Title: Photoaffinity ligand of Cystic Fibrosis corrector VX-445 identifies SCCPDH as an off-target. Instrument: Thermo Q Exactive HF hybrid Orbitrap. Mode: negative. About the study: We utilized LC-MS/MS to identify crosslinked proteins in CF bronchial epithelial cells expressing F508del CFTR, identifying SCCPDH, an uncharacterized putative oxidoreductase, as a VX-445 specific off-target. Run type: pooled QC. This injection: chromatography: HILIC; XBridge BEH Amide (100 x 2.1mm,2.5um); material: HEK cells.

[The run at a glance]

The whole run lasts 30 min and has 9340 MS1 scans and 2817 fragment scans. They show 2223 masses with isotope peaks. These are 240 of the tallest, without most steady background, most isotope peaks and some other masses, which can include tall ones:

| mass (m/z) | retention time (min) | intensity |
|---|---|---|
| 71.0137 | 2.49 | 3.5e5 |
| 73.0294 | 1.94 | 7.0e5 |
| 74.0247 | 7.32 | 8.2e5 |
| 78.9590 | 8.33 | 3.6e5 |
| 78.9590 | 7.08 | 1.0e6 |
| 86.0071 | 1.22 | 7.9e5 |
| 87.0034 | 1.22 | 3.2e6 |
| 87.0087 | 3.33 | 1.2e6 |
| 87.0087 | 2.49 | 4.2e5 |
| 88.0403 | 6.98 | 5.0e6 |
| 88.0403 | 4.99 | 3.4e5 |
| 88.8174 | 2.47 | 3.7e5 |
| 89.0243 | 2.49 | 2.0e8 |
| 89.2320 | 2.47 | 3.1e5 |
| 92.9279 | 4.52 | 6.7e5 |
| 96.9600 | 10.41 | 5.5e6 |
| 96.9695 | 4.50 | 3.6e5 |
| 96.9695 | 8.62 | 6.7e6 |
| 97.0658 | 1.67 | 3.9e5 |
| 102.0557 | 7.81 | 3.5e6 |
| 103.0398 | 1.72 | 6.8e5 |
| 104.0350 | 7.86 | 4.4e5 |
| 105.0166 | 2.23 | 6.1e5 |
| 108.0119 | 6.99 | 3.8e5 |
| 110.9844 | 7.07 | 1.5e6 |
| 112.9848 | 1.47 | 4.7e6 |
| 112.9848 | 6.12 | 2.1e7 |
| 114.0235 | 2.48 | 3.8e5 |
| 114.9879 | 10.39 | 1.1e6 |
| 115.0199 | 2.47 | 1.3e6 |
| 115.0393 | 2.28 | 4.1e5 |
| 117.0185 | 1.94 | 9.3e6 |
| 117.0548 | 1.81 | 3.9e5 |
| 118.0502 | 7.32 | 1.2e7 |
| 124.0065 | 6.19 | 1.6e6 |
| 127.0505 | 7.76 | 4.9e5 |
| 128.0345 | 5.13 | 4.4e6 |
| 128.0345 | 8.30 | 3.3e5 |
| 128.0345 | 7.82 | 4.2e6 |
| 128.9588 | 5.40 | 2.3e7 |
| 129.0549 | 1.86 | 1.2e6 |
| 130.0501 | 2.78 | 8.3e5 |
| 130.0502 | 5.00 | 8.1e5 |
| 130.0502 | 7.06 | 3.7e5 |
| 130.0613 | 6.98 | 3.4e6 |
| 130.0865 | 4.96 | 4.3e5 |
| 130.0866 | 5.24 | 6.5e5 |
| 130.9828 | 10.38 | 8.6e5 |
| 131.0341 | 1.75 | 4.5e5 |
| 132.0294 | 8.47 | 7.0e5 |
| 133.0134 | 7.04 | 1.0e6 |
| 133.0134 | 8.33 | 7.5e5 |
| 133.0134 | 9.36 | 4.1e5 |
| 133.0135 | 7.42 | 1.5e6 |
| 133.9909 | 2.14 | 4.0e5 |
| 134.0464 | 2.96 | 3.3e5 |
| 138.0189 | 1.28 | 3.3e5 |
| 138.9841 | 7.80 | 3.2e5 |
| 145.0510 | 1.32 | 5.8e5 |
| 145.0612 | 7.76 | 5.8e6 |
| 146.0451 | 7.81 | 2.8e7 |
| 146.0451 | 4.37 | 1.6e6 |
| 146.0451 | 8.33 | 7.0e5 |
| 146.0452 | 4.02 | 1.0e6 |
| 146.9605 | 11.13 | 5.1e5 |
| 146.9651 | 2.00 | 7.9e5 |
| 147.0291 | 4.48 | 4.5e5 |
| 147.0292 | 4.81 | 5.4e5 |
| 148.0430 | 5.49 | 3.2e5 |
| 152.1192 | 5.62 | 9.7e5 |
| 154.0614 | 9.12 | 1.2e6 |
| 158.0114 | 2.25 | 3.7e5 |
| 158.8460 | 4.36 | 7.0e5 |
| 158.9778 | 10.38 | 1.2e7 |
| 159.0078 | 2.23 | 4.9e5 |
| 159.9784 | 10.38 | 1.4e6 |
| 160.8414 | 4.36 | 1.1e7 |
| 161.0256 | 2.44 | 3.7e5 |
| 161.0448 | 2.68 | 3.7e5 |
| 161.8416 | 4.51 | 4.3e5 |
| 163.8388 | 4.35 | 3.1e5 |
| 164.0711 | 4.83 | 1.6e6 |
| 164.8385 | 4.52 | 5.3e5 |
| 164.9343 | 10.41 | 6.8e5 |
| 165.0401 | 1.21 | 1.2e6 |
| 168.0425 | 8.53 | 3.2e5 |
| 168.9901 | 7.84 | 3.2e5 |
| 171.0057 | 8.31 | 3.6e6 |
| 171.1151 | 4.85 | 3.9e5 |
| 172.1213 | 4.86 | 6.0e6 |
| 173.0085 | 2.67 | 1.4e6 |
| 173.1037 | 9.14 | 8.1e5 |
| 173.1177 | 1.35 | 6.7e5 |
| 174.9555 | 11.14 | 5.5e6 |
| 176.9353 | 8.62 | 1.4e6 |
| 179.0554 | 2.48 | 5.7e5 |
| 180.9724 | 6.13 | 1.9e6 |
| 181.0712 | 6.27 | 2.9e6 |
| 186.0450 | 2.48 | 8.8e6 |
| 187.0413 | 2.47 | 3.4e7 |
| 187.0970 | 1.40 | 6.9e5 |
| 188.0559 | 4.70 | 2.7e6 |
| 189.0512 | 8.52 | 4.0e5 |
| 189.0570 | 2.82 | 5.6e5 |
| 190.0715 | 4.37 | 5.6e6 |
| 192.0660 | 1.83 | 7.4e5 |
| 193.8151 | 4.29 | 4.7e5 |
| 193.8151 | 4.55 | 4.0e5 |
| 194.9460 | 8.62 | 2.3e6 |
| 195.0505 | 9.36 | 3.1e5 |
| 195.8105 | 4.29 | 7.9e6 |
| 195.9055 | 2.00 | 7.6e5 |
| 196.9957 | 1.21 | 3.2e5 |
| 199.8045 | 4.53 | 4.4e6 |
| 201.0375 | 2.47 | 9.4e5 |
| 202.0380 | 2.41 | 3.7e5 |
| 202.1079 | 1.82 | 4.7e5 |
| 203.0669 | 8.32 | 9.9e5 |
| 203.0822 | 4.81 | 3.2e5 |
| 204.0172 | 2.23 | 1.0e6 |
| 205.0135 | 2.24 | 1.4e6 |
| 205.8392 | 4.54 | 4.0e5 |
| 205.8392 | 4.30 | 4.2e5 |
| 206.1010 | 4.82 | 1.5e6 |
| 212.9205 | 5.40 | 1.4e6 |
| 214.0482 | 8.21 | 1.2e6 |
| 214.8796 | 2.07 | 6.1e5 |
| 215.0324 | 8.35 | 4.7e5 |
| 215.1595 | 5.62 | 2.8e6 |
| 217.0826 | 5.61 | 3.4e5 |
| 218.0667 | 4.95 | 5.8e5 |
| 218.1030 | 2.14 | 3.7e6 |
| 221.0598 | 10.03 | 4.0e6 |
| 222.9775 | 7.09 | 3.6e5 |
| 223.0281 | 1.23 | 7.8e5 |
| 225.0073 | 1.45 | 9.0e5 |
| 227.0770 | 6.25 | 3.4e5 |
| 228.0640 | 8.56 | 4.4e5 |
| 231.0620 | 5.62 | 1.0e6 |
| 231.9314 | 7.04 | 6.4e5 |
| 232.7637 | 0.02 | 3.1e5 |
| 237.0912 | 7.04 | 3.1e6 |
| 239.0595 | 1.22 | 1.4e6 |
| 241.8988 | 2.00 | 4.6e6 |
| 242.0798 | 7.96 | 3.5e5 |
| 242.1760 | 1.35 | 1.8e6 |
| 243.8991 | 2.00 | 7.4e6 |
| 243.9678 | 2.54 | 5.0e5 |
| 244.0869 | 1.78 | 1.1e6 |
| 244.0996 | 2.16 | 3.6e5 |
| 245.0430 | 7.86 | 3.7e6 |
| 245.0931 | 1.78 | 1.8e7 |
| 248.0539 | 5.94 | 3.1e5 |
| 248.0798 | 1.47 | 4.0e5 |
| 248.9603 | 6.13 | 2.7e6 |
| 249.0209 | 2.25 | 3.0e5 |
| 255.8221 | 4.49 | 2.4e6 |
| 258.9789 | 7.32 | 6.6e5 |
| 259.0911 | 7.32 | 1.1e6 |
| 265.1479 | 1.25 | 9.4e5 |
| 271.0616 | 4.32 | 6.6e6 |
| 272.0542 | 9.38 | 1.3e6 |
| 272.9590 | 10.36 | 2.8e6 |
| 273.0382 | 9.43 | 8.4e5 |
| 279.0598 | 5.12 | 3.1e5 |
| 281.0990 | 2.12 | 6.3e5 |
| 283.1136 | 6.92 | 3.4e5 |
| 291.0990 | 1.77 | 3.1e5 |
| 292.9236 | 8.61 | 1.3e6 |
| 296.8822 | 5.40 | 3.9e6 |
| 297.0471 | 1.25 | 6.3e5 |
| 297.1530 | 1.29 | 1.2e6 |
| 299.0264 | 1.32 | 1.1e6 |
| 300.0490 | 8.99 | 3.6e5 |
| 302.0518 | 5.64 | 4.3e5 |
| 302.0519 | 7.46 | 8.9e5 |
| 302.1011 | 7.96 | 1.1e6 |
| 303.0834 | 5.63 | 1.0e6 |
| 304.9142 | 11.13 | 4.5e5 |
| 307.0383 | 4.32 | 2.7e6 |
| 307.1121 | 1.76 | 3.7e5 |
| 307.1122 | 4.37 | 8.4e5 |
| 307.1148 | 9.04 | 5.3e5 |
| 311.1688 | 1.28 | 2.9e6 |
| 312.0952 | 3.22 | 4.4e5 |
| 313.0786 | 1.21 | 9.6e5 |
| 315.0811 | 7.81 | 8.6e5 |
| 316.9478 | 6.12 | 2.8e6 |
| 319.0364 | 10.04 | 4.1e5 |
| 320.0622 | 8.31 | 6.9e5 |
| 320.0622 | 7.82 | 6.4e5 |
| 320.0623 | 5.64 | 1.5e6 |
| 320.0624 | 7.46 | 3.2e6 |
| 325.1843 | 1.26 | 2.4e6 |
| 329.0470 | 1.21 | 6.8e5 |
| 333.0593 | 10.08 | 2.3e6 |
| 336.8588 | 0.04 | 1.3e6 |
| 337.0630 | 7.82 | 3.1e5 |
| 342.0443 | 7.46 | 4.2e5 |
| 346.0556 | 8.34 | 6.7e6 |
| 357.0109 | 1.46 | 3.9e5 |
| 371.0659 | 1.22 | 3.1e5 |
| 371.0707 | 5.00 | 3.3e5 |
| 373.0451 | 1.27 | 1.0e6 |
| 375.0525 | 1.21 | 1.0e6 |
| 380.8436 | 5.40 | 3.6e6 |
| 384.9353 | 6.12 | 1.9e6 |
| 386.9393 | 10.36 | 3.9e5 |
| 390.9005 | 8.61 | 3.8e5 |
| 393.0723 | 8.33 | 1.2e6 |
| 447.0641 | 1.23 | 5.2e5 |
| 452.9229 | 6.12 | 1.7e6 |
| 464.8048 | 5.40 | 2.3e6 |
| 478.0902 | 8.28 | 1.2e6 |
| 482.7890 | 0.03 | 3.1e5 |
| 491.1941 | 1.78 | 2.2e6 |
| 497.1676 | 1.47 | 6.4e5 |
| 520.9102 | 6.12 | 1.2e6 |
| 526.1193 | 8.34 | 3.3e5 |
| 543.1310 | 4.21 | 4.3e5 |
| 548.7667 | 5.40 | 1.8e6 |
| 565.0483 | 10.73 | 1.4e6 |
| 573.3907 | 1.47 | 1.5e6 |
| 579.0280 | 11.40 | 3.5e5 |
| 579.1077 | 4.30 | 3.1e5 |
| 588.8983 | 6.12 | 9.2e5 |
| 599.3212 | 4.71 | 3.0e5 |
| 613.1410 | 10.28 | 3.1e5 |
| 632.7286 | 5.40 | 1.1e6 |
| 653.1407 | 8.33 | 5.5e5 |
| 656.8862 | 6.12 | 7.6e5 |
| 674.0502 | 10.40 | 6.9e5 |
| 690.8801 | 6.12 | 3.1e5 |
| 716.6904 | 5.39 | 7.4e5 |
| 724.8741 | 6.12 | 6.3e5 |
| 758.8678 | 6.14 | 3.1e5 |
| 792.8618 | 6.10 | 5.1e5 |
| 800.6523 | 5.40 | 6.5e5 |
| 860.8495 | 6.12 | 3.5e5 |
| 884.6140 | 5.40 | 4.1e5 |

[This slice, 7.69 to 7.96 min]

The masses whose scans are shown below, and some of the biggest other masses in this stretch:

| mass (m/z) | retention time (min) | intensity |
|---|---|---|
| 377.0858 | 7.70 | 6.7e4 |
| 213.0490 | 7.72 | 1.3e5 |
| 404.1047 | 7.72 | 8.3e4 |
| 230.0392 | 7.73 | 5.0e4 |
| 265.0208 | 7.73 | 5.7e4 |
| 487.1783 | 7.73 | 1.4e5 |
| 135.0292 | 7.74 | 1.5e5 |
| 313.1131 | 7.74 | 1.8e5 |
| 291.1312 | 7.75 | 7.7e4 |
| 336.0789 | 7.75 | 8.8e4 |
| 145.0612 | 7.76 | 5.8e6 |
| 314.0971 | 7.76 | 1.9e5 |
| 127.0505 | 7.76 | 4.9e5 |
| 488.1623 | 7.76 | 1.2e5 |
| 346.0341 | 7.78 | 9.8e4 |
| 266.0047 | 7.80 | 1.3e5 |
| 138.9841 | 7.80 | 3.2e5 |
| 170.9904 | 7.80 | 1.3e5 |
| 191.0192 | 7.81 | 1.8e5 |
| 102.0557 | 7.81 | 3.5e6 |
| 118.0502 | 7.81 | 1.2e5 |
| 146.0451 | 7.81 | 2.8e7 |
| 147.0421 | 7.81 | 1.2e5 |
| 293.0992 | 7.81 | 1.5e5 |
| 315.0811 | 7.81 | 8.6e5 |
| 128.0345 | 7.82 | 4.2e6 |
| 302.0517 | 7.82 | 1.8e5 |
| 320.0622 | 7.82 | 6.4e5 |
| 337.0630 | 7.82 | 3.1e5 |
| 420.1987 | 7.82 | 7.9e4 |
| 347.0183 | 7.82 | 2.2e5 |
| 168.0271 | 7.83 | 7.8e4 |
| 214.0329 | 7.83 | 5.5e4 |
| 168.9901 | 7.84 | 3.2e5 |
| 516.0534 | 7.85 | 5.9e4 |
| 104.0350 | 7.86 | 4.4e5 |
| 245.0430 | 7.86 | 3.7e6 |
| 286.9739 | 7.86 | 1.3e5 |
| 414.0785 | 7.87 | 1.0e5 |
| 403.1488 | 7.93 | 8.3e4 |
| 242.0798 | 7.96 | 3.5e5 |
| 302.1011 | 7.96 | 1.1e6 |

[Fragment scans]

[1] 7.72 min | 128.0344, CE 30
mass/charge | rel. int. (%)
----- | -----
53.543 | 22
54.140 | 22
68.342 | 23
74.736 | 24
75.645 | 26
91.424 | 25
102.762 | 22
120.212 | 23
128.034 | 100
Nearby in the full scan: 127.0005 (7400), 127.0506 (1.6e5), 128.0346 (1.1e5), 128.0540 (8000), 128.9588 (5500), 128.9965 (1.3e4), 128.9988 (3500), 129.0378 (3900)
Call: Ion formula probably C5H6NO3-. This scan alone may not settle the call. Much of the strong signal is not assigned to this ion.

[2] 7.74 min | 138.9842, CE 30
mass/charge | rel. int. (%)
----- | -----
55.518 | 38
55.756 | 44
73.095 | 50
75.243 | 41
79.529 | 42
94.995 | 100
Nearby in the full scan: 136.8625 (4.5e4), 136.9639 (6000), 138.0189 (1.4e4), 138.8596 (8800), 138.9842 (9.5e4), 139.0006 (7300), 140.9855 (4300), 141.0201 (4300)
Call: The ion is C3HF2O4-. This scan alone may not settle the call. Much of the strong signal is not assigned to this ion.

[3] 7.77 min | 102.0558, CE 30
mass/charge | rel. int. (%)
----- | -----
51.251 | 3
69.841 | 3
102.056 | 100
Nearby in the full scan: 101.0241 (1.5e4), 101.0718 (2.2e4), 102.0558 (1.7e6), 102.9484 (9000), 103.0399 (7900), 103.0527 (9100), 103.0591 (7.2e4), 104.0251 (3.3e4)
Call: The ion is C4H8NO2-. Possibly formed in the source.

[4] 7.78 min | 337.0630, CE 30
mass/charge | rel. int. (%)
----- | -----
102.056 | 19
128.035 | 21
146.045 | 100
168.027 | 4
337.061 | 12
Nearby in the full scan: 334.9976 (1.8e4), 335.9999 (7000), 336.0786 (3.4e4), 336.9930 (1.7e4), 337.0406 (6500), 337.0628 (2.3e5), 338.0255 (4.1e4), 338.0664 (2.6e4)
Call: Formula candidates: C9H13N4O10-, score 0.29.

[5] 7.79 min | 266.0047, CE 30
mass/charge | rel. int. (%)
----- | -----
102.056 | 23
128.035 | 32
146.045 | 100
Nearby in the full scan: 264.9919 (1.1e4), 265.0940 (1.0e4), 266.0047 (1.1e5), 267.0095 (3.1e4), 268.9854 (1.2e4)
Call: Not annotated.

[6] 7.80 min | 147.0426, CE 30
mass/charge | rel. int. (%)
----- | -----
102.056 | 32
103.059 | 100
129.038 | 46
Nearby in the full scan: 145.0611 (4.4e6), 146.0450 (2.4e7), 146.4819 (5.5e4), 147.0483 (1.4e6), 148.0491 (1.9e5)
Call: Ion formula probably C9H7O2-. Much of the strong signal is not assigned to this ion. The spectrum may be mixed.

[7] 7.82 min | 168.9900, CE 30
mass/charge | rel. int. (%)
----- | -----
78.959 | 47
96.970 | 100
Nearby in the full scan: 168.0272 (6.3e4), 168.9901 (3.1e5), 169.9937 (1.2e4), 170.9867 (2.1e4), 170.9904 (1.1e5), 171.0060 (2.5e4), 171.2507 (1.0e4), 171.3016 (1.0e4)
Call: [M-H]- of C3H7O6P, probably Dihydroxyacetone phosphate, O=C(CO)COP(=O)(O)O.
Chance of each structure for C3H7O6P [M-H]-:
- 78% Dihydroxyacetone phosphate, O=C(CO)COP(=O)(O)O
- 22% something else
Peaks:
- 96.970: H2O4P- dihydrogen phosphate
- 78.959: O3P- metaphosphate

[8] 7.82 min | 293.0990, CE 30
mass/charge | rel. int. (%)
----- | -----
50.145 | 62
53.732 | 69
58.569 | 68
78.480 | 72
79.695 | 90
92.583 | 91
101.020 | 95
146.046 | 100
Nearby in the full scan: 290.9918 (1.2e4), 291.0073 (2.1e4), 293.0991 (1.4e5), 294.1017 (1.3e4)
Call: The ion is C10H17N2O8-. This ion alone may not settle the call. Much of the strong signal is not assigned to this ion.

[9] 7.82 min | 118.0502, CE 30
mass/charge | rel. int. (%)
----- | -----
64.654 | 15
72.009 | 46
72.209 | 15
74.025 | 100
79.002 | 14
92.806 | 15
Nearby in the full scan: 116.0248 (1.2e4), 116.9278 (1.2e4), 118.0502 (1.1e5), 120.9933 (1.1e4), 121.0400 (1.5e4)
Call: Likely formula C4H9NO3 ([M-H]-, ion C4H8NO3-).
Chance of each structure for C4H9NO3 [M-H]-:
- 38% threonine, CC(O)C(N)C(=O)O
- 29% 2,3-dihydroxybutanamide, CC(O)C(O)C(N)=O
- 14% O-methylserine, COCC(N)C(=O)O
- 19% something else
Peaks:
- 74.025: C2H4NO2-
- 72.009: C2H2NO2-

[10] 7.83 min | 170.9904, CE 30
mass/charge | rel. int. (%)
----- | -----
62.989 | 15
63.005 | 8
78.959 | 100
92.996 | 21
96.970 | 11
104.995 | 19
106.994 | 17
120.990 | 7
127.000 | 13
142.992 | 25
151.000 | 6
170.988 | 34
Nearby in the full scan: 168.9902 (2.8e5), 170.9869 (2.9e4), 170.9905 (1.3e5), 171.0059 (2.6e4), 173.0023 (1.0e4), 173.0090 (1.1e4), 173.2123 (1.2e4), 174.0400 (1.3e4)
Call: Ion formula probably C4H2F3O4-.

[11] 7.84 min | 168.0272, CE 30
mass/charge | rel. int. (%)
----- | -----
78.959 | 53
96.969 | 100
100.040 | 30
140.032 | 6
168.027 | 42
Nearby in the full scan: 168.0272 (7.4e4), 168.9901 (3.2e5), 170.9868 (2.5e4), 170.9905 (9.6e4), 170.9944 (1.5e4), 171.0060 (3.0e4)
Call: The ion is C5H7NNaO4-. This ion alone may not settle the call. Much of the strong signal is not assigned to this ion.

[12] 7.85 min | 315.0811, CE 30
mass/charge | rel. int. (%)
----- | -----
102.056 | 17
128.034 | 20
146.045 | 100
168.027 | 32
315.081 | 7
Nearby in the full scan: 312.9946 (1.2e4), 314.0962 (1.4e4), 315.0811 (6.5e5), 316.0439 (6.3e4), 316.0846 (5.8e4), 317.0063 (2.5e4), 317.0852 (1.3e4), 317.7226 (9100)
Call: Formula candidates: C12H15N2O8-, score 0.28.

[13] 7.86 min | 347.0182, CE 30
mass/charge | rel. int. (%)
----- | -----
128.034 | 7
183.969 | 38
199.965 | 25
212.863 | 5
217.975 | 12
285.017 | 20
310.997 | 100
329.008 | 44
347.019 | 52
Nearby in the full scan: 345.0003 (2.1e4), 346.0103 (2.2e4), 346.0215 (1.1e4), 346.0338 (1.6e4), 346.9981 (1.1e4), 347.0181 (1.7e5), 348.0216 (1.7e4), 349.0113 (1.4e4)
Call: Neutral losses: H2O to 329.008, 2 H2O to 310.997, C5H7NO3 to 217.975. Formula candidates: C11H11N2O9S-, score 0.51. Top candidate: [M-H]- of C11H12N2O9S. Under C11H11N2O9S-: fragments: 329.008 C11H9N2O8S-, 310.997 C11H7N2O7S-, 285.017 C10H9N2O6S-, 217.975 C6H4NO6S-, 128.034 C5H6NO3-.

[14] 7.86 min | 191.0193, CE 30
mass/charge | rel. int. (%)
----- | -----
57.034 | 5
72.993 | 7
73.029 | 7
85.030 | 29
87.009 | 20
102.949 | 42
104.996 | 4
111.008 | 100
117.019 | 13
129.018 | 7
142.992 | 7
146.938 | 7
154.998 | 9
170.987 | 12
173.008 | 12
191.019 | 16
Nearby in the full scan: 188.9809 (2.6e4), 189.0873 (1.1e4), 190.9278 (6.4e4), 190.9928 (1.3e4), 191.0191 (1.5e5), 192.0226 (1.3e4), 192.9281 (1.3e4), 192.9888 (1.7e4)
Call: [M-H]- of C6H8O7, probably Citric acid, O=C(O)CC(O)(CC(=O)O)C(=O)O.
Chance of each structure for C6H8O7 [M-H]-:
- 89% Citric acid, O=C(O)CC(O)(CC(=O)O)C(=O)O
- 11% something else
Peaks:
- 191.019: C6H7O7- precursor
- 173.008: C6H5O6-
- 129.018: C5H5O4-
- 117.019: C4H5O4-
- 111.008: C5H3O3-
- 87.009: C3H3O3-
- 85.030: C4H5O2-
- 73.029: C3H5O2-
- 72.993: C2HO3-
- 57.034: C3H5O-

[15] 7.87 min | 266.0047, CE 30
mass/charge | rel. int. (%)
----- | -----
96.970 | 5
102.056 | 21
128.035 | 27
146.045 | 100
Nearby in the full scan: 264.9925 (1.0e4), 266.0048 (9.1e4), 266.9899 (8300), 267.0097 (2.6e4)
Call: Unknown.

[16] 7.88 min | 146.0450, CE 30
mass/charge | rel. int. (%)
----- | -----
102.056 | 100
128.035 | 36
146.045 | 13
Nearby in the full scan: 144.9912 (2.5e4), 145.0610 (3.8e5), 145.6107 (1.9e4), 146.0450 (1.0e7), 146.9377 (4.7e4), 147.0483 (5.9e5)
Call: [M-H]- of C5H9NO4: glutamic acid, NC(CCC(=O)O)C(=O)O. Class: Carboxylic acids and derivatives.
Chance of each structure for C5H9NO4 [M-H]-:
- 96% glutamic acid, NC(CCC(=O)O)C(=O)O
- 4% something else
Peaks:
- 146.045: C5H8NO4- precursor
- 128.035: C5H6NO3-
- 102.056: C4H8NO2-

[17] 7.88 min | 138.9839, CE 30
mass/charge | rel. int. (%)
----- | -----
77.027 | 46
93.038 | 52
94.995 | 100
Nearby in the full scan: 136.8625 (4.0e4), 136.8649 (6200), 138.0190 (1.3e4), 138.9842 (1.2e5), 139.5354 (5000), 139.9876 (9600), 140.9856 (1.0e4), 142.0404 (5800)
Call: Likely formula C3H2F2O4 ([M-H]-, ion C3HF2O4-). This scan alone may not settle the call.
Chance of each structure for C3H2F2O4 [M-H]-:
- 37% 2,2-difluoropropanedioic acid, O=C(O)C(F)(F)C(=O)O
- 63% something else
Peaks:
- 94.995: C2HF2O2-

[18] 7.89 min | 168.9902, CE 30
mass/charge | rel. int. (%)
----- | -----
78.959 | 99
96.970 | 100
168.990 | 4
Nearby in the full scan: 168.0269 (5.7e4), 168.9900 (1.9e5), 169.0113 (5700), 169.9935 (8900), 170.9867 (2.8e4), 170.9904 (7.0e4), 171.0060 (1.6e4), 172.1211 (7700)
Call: [M-H]- of C3H7O6P, probably Glyceraldehyde 3-phosphate, O=CC(O)COP(=O)(O)O.
Chance of each structure for C3H7O6P [M-H]-:
- 74% Glyceraldehyde 3-phosphate, O=CC(O)COP(=O)(O)O
- 26% something else
Peaks:
- 168.990: C3H6O6P- precursor
- 96.970: H2O4P- dihydrogen phosphate
- 78.959: O3P- metaphosphate

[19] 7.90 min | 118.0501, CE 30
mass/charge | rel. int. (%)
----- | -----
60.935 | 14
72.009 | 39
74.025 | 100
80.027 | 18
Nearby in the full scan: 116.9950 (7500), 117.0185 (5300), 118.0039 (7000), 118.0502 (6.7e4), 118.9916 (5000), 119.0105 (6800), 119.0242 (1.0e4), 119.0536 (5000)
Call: Likely formula C4H9NO3 ([M-H]-, ion C4H8NO3-). This scan alone may not settle the call.
Chance of each structure for C4H9NO3 [M-H]-:
- 35% threonine, CC(O)C(N)C(=O)O
- 26% 2,3-dihydroxybutanamide, CC(O)C(O)C(N)=O
- 13% O-methylserine, COCC(N)C(=O)O
- 26% something else
Peaks:
- 74.025: C2H4NO2-
- 72.009: C2H2NO2-

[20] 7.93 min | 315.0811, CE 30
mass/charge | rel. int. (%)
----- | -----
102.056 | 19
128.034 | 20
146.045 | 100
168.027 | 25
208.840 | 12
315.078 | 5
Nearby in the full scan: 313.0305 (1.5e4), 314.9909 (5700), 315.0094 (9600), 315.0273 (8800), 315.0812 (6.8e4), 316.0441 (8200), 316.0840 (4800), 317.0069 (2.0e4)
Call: Formula candidates: C12H15N2O8-, score 0.25.

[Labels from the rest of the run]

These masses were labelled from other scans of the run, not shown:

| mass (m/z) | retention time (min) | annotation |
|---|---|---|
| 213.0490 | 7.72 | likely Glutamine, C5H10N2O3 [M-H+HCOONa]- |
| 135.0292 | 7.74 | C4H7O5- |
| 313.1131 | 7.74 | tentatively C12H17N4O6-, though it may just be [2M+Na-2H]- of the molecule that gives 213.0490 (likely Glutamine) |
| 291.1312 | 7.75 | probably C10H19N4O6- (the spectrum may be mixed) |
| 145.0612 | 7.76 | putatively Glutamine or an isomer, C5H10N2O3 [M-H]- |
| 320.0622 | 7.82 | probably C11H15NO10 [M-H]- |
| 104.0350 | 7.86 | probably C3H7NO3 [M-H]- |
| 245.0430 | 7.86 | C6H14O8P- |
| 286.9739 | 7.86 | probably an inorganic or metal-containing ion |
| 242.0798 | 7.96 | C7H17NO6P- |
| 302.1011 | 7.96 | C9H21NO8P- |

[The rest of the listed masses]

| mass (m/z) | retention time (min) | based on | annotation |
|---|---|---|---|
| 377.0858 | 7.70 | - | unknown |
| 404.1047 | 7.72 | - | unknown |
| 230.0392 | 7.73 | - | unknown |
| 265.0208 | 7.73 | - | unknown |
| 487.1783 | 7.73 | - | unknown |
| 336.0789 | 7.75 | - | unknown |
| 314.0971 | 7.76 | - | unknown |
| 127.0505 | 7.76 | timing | probably [M-H-H2O]- of the molecule that gives 145.0612 (putatively Glutamine or an isomer) |
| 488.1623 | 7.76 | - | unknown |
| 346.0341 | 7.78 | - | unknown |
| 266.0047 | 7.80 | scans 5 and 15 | unknown |
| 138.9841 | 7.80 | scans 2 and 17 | probably C3H2F2O4 [M-H]- |
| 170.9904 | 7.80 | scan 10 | tentatively C4H2F3O4- |
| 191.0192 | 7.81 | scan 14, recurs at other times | likely Citric acid, C6H8O7 [M-H]- (perhaps background, or a peak's tail) |
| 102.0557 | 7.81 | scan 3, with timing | C4H8NO2-, probably an in-source fragment of the molecule that gives 146.0451 (glutamic acid) |
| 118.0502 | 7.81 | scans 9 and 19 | probably C4H9NO3 [M-H]- |
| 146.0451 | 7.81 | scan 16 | glutamic acid, C5H9NO4 [M-H]- |
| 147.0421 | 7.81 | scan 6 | tentatively C9H7O2- (the spectrum may be mixed) |
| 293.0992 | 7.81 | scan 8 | probably C10H17N2O8- (the spectrum may be mixed) |
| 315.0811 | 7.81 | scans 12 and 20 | unknown |
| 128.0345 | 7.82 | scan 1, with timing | C5H6NO3-, probably an in-source fragment of the molecule that gives 146.0451 (glutamic acid) |
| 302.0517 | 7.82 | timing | probably [M-H-H2O]- of the molecule that gives 320.0622 (C11H15NO10) |
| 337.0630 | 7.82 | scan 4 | unknown |
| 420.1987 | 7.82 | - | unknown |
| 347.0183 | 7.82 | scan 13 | unknown |
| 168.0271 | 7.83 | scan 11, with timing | probably [M+Na-2H]- of the molecule that gives 146.0451 (glutamic acid) |
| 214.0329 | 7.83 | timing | probably [M-H+HCOONa]- of the molecule that gives 146.0451 (glutamic acid) |
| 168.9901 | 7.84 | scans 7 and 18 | likely Dihydroxyacetone phosphate, C3H7O6P [M-H]- |
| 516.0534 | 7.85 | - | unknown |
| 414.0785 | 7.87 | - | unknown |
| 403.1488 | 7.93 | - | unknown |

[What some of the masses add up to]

- At 7.76 min, 2 masses probably come from one molecule, putatively Glutamine or an isomer (C5H10N2O3): 145.0612 [M-H]- and 127.0505 [M-H-H2O]-.
- At 7.81 min, 5 masses probably come from one molecule, glutamic acid (C5H9NO4): 146.0451 [M-H]-, 168.0271 [M+Na-2H]-, 214.0329 [M-H+HCOONa]-, 102.0557 fragment and 128.0345 fragment.
- At 7.82 min, 2 masses probably come from one molecule, C11H15NO10: 320.0622 [M-H]- and 302.0517 [M-H-H2O]-.